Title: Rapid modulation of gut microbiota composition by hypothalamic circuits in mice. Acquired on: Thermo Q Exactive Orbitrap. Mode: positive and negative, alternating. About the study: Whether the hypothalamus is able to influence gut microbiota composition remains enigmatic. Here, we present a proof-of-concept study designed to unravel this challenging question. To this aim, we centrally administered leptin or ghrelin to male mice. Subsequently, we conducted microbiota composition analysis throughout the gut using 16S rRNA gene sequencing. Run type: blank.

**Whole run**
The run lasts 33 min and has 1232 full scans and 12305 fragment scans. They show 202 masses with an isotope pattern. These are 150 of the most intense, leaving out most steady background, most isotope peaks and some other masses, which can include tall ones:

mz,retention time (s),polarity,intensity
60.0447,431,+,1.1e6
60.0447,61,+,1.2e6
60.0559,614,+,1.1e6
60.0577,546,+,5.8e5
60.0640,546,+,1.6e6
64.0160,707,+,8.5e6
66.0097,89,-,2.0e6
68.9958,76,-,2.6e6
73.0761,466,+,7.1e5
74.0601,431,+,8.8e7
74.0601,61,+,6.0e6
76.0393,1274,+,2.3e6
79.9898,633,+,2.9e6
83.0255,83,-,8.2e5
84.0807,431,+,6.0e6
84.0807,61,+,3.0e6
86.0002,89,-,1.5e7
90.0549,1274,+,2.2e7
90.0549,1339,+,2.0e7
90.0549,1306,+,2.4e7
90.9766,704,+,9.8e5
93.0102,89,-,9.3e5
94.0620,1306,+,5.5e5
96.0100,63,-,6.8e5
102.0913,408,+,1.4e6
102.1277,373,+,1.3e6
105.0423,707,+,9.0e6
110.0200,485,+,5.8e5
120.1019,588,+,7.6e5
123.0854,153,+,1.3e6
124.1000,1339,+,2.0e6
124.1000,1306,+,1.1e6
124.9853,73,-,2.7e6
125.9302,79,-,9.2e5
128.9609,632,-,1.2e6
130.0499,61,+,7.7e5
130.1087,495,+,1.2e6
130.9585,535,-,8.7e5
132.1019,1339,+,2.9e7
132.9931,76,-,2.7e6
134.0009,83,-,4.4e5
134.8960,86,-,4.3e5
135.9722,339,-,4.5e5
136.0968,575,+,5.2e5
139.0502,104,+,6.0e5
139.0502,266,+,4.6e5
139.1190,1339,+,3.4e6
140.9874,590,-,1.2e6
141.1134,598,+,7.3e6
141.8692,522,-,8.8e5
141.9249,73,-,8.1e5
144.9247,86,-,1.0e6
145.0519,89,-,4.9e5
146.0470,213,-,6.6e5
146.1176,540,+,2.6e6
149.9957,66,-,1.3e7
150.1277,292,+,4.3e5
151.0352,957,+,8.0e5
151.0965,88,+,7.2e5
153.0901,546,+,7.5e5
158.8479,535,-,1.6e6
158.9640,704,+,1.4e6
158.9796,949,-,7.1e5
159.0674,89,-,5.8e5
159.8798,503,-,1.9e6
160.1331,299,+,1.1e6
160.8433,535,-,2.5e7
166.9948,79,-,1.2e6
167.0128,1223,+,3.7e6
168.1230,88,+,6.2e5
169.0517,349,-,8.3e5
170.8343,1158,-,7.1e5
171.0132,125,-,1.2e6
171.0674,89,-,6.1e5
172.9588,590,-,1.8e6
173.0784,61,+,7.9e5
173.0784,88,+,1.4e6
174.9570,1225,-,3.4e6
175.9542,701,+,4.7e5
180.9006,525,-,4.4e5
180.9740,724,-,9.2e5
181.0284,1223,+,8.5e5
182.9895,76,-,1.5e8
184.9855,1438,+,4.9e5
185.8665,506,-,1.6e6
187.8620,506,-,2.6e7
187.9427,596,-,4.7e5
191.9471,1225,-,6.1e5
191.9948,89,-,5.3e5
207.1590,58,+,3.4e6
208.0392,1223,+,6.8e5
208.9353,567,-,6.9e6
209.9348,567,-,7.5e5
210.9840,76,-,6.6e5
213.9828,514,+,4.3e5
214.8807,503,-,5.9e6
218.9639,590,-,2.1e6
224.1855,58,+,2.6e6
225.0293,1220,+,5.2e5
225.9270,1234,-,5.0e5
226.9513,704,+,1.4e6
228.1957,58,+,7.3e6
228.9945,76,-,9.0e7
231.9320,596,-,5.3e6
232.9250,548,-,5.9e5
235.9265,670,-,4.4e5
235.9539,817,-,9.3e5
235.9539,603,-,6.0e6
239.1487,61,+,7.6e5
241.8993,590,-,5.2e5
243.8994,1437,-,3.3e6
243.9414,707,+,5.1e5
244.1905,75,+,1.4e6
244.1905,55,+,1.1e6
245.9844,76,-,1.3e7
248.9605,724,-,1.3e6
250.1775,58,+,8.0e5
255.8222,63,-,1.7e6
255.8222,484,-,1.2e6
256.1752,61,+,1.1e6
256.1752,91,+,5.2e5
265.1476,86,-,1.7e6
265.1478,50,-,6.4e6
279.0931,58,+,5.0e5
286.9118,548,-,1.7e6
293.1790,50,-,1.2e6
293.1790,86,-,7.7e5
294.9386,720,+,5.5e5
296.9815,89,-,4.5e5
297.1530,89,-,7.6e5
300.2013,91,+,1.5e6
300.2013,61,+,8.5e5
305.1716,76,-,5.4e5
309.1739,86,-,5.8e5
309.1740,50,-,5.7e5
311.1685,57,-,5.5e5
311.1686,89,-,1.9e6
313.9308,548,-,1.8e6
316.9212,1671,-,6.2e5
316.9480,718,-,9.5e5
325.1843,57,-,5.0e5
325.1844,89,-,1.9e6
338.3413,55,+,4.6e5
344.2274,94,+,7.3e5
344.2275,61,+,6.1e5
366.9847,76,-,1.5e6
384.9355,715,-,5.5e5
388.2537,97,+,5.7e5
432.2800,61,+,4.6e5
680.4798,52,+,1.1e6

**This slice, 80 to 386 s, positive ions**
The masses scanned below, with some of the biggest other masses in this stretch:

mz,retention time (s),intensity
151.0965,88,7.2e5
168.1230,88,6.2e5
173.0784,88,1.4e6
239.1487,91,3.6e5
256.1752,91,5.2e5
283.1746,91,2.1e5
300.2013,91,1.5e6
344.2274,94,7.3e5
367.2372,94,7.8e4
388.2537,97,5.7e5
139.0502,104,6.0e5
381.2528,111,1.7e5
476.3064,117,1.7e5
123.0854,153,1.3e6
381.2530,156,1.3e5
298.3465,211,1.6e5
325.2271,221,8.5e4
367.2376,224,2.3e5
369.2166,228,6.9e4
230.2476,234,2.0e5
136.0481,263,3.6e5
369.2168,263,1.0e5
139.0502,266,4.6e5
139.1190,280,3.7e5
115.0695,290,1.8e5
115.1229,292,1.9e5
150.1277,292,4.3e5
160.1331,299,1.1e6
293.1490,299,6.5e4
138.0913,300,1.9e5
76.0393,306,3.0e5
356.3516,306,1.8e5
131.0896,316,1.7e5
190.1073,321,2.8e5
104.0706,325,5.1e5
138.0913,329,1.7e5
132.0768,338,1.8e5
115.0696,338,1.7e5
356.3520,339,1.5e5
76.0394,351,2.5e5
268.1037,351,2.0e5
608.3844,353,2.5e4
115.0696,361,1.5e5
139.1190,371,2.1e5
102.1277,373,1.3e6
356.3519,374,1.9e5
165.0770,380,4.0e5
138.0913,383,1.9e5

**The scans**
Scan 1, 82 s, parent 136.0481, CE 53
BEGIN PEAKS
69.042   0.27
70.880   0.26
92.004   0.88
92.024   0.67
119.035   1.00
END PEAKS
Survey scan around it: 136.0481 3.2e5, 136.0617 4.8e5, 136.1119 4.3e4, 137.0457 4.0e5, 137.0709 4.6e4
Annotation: Composition C4H7N3NaO+; not identified further. Another ion of the same compound would help confirm this. The spectrum may be mixed.

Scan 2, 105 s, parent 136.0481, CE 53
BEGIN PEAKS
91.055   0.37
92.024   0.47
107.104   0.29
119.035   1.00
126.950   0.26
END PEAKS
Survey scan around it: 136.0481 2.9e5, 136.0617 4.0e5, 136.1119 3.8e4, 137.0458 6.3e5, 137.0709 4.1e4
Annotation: Composition C4H7N3NaO+; not identified further. Another ion of the same compound would help confirm this. The spectrum may be mixed.

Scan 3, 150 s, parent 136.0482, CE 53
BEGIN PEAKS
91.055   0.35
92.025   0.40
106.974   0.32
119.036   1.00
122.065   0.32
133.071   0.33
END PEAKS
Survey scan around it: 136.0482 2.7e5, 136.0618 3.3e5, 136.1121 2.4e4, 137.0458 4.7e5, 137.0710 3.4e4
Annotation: Composition C4H7N3NaO+; not identified further. Another ion of the same compound would help confirm this. The spectrum may be mixed.

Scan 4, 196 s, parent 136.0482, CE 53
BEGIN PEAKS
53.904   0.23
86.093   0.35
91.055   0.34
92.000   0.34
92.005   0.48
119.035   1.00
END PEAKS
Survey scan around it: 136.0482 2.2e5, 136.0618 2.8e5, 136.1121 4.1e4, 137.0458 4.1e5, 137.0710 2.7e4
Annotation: Ion formula probably C4H7N3NaO+. Another ion of the same compound would help confirm this. The spectrum may be mixed.

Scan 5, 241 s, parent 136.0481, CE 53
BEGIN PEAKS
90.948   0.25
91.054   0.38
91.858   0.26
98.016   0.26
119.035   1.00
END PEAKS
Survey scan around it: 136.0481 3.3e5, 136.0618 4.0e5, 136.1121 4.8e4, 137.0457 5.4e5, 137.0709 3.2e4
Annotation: Composition C4H7N3NaO+; not identified further. Another ion of the same compound would help confirm this. The spectrum may be mixed.

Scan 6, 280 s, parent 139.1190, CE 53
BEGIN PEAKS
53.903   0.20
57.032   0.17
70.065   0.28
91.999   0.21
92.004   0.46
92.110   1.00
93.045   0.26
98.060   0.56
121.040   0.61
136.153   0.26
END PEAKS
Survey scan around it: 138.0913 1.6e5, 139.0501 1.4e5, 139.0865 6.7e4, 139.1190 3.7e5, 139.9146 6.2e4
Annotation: Unassigned.

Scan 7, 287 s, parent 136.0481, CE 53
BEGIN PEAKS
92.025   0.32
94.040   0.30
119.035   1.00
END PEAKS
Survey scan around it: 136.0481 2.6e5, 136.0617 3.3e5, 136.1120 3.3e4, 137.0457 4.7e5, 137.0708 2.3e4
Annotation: Composition C4H7N3NaO+; not identified further. Another ion of the same compound would help confirm this. The spectrum may be mixed.

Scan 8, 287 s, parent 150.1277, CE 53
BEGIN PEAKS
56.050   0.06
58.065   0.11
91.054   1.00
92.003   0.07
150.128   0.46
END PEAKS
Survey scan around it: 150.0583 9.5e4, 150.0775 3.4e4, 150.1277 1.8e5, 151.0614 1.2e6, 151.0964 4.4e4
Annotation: Composition C10H16N+; not identified further. Class: Benzene and substituted derivatives.
Fragment ions:
150.128 precursor
91.054 C7H7+ (loss of C3H9N)
58.065 C3H8N+ (loss of C7H8)
56.050 C3H6N+ (loss of C7H10)

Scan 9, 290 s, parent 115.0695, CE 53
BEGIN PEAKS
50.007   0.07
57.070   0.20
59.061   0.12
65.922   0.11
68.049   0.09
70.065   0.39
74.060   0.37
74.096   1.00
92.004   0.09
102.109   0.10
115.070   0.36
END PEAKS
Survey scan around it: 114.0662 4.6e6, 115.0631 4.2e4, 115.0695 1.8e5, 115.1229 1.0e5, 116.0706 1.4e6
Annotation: Composition C4H8N3O+; not identified further. What was isolated is the M+1 isotope of that ion. The spectrum may be mixed.

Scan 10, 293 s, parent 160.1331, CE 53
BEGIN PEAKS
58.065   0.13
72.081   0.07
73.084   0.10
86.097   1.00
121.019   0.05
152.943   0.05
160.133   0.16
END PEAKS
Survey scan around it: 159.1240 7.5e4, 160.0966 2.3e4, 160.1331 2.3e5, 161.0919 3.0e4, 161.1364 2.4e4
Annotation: Composition C8H18NO2+; not identified further.
Fragment ions:
160.133 precursor
86.097 C5H12N+ (loss of C3H6O2)
72.081 C4H10N+ (loss of C4H8O2)
58.065 C3H8N+

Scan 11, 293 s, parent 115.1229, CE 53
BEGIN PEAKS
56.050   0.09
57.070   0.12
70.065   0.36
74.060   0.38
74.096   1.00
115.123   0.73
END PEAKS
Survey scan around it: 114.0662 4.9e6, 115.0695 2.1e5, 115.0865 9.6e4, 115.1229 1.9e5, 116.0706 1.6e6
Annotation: Composition C6H15N2+; not identified further. Class: Organonitrogen compounds.
Fragment ions:
115.123 precursor
74.096 C4H12N+ (loss of C2H3N)
70.065 C4H8N+ (loss of C2H7N)
57.070 C4H9+ (loss of C2H6N2)
56.050 C3H6N+ (loss of C3H9N)

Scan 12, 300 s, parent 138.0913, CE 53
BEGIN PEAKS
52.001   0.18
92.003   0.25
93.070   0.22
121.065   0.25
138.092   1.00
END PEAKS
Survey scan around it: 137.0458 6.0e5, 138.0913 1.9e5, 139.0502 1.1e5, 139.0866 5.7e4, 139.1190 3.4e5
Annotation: Composition C8H12NO+; not identified further.
Fragment ions:
138.092 precursor
121.065 C8H9O+ (loss of NH3)
93.070 C7H9+ (loss of CH3NO)

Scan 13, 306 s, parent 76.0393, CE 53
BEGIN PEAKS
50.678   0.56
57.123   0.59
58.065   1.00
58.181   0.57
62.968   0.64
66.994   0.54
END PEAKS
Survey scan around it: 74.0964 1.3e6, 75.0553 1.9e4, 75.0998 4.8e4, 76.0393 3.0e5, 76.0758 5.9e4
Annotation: Composition C2H6NO2+; not identified further. May be an in-source fragment. Some main peaks are unassigned, so the spectrum may be mixed.

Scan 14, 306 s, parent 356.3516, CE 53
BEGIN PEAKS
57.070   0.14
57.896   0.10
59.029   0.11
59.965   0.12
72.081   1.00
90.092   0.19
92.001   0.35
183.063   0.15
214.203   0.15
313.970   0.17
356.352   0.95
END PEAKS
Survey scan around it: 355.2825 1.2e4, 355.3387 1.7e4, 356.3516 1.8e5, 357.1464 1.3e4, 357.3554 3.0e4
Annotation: No annotation.

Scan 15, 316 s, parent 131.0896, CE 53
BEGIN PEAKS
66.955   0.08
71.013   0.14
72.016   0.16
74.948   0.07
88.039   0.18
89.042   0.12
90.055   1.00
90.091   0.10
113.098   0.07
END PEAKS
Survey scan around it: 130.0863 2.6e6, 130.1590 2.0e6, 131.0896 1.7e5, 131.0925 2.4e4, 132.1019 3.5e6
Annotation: C6H12NO2+; most likely C6H11NO2 as [M+H]+. No structure assigned. What was isolated is the M+1 isotope of that ion. The spectrum may be mixed.

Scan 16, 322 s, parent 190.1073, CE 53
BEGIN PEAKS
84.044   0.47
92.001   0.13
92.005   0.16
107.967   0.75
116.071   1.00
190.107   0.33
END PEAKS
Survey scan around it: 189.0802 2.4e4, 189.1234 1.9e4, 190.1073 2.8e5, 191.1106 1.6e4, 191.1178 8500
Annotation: Composition C8H16NO4+; not identified further.
Fragment ions:
190.107 precursor
116.071 C5H10NO2+ (loss of C3H6O2)
84.044 C4H6NO+

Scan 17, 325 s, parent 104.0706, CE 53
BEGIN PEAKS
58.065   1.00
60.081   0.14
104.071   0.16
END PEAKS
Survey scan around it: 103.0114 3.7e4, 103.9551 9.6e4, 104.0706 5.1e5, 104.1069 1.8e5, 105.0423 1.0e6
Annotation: Composition C4H10NO2+; not identified further. Class: Carboxylic acids and derivatives.
Candidates for C4H9NO2 [M+H]+, with the chance of each:
Dimethylglycine, CN(C)CC(=O)O (26%)
N-Ethylglycine, CCNCC(=O)O (4%)
3-amino-1-hydroxybutan-2-one, CC(N)C(=O)CO (4%)
something else (66%)
Fragment ions:
104.071 precursor
60.081 C3H10N+ (loss of CO2)
58.065 C3H8N+ (loss of CH2O2)

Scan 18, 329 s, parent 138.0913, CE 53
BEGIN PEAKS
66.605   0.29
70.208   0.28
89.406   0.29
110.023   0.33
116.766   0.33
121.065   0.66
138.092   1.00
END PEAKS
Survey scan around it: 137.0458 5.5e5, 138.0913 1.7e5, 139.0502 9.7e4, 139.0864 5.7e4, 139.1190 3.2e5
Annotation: Composition C8H12NO+; not identified further. A better scan would help confirm this.

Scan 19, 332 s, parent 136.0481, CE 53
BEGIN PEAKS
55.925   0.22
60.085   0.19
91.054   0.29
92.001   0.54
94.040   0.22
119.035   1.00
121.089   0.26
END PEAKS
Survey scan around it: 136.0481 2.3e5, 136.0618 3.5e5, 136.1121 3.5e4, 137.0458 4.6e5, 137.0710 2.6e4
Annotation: Composition C4H7N3NaO+; not identified further. Another ion of the same compound would help confirm this. The spectrum may be mixed.

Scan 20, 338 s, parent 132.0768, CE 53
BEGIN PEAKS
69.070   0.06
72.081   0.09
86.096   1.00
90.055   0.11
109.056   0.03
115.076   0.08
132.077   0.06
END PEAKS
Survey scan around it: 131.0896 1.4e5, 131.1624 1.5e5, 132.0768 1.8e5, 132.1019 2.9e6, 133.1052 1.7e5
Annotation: Composition C4H10N3O2+; not identified further. Some main peaks are unassigned, so the spectrum may be mixed. The spectrum may be mixed.

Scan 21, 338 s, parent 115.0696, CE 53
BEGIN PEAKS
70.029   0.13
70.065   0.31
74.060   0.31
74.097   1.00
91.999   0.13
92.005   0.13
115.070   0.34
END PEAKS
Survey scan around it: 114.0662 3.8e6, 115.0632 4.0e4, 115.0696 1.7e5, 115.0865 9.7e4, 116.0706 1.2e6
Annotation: Ion formula probably C4H8N3O+. What was isolated is the M+1 isotope of that ion. The spectrum may be mixed.

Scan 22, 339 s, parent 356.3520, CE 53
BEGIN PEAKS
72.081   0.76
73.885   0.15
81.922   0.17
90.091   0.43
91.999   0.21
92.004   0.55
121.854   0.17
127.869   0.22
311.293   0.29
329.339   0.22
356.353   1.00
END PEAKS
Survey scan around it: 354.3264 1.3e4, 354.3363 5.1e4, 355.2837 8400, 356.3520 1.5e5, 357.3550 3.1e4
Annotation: Composition C22H46NO2+; not identified further. A better scan would help confirm this.

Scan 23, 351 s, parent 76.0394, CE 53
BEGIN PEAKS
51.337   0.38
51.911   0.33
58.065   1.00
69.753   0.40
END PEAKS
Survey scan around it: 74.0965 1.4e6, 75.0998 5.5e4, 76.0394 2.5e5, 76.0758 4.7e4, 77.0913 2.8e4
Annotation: Composition C2H6NO2+; not identified further. May be an in-source fragment. Some main peaks are unassigned, so the spectrum may be mixed.

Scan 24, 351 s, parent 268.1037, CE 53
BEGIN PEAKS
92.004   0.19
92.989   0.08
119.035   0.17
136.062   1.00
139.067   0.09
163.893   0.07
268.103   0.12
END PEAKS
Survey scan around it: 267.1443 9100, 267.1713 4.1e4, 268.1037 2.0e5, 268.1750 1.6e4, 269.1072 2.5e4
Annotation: [M+H]+ of C10H13N5O4; a weak lead is Adenosine, Nc1ncnc2c1ncn2C1OC(CO)C(O)C1O or something close to it.
Candidates for C10H13N5O4 [M+H]+, with the chance of each:
Adenosine, Nc1ncnc2c1ncn2C1OC(CO)C(O)C1O (45%)
something else (55%)
Fragment ions:
268.103 precursor
136.062 C5H6N5+

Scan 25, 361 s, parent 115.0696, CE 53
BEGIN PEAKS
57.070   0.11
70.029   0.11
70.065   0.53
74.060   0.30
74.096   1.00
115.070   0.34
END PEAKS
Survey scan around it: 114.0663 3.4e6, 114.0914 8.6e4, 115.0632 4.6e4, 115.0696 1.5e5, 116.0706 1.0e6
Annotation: Ion formula probably C4H8N3O+. What was isolated is the M+1 isotope of that ion. The spectrum may be mixed.

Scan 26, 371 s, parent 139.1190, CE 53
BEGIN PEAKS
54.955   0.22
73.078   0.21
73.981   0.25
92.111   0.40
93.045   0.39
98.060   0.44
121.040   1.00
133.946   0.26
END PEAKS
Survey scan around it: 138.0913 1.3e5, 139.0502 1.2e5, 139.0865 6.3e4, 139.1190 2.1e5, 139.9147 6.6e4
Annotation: Unknown. The spectrum may be mixed.

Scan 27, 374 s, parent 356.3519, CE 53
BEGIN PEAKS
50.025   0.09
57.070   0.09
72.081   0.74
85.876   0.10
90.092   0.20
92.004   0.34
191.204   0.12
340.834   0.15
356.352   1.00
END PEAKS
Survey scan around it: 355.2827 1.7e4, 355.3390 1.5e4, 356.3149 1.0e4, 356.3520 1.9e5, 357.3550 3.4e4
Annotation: C22H46NO2+; most likely C22H45NO2 as [M+H]+. No structure assigned. Class: Fatty Acyls. A better scan would help confirm this.
Candidates for C22H45NO2 [M+H]+, with the chance of each:
2-(dimethylamino)ethyl octadecanoate, CCCCCCCCCCCCCCCCCC(=O)OCCN(C)C (26%)
1-(dimethylamino)ethyl octadecanoate, CCCCCCCCCCCCCCCCCC(=O)OC(C)N(C)C (4%)
something else (70%)
Fragment ions:
356.352 precursor
90.092 C4H12NO+
72.081 C4H10N+
57.070 C4H9+

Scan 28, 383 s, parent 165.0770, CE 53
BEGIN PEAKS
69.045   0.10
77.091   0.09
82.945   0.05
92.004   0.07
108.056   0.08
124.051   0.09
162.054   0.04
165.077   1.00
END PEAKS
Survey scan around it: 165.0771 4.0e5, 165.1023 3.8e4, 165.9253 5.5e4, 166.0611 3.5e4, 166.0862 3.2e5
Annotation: Composition C7H9N4O+; not identified further.
Fragment ions:
165.077 precursor
124.051 C5H6N3O+ (loss of C2H3N)
108.056 C5H6N3+ (loss of C2H3NO)
69.045 C3H5N2+ (loss of C4H4N2O)

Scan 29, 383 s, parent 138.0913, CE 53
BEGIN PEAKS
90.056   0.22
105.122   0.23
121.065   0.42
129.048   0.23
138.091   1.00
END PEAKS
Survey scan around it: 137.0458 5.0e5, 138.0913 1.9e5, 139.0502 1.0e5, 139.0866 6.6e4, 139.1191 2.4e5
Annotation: Ion formula probably C8H12NO+.

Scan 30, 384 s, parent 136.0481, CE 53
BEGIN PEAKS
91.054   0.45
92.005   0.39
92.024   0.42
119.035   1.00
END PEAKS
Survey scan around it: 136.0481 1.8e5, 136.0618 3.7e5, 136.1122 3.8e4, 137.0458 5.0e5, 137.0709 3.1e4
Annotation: Composition C4H7N3NaO+; not identified further. Another ion of the same compound would help confirm this. The spectrum may be mixed.

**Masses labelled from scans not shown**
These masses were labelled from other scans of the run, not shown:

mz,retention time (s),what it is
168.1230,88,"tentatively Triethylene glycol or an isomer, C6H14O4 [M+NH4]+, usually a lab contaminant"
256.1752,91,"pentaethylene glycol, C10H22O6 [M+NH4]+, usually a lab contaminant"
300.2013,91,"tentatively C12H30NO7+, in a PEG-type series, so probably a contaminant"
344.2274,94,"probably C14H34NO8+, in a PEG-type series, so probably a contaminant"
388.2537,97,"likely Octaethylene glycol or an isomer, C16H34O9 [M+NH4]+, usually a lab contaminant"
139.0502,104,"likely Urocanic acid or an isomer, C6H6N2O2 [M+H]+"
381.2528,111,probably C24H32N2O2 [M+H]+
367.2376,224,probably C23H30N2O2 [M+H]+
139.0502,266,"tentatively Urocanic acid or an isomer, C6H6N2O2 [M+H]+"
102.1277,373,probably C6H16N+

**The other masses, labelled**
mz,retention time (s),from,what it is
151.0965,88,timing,"probably [M+H]+ of the molecule that gives 168.1230 (tentatively Triethylene glycol or an isomer), usually a lab contaminant"
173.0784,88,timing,"probably [M+Na]+ of the molecule that gives 168.1230 (tentatively Triethylene glycol or an isomer), usually a lab contaminant"
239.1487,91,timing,"probably [M+H]+ of the molecule that gives 256.1752 (pentaethylene glycol), usually a lab contaminant"
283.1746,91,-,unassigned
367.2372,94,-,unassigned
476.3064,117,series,"probably an ethoxylated polymer, one of a series with steps of C2H4O"
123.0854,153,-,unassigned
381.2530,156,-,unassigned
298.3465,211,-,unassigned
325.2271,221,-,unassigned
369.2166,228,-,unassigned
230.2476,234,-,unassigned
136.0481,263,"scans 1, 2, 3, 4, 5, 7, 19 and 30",probably C4H7N3NaO+ (the spectrum may be mixed)
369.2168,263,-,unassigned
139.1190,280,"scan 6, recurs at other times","unassigned (perhaps background, or a peak's tail)"
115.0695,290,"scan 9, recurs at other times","perhaps an isotope peak of C4H8N3O+ (perhaps background, or a peak's tail)"
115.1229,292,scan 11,C6H15N2+
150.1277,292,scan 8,C10H16N+
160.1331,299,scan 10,C8H18NO2+
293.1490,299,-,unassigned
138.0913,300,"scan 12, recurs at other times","C8H12NO+ (perhaps background, or a peak's tail)"
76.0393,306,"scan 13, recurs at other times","probably C2H6NO2+ (the spectrum may be mixed) (perhaps background, or a peak's tail)"
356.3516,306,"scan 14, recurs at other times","unassigned (perhaps background, or a peak's tail)"
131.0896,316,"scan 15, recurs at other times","perhaps an isotope peak of C6H12NO2+ (perhaps background, or a peak's tail)"
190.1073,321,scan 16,C8H16NO4+
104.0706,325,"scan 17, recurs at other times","C4H10NO2+ (perhaps background, or a peak's tail)"
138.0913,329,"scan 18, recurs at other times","probably C8H12NO+ (perhaps background, or a peak's tail)"
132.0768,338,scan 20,probably C4H10N3O2+ (the spectrum may be mixed)
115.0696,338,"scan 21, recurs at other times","perhaps an isotope peak of C4H8N3O+ (perhaps background, or a peak's tail)"
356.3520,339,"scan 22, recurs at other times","probably C22H46NO2+ (perhaps background, or a peak's tail)"
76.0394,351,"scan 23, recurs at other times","probably C2H6NO2+ (the spectrum may be mixed) (perhaps background, or a peak's tail)"
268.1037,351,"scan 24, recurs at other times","tentatively Adenosine or an isomer, C10H13N5O4 [M+H]+ (perhaps background, or a peak's tail)"
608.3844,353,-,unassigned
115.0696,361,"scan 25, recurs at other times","perhaps an isotope peak of C4H8N3O+ (perhaps background, or a peak's tail)"
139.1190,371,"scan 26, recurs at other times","unassigned (perhaps background, or a peak's tail)"
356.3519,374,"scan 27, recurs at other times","probably C22H45NO2 [M+H]+ (perhaps background, or a peak's tail)"
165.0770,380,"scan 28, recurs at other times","C7H9N4O+ (perhaps background, or a peak's tail)"
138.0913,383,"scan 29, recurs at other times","tentatively C8H12NO+ (perhaps background, or a peak's tail)"

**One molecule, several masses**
- At 88 s, 3 masses probably come from one molecule, tentatively Triethylene glycol or an isomer (C6H14O4), usually a lab contaminant: 168.1230 [M+NH4]+, 151.0965 [M+H]+ and 173.0784 [M+Na]+.
- At 91 s, 2 masses probably come from one molecule, pentaethylene glycol (C10H22O6), usually a lab contaminant: 256.1752 [M+NH4]+ and 239.1487 [M+H]+.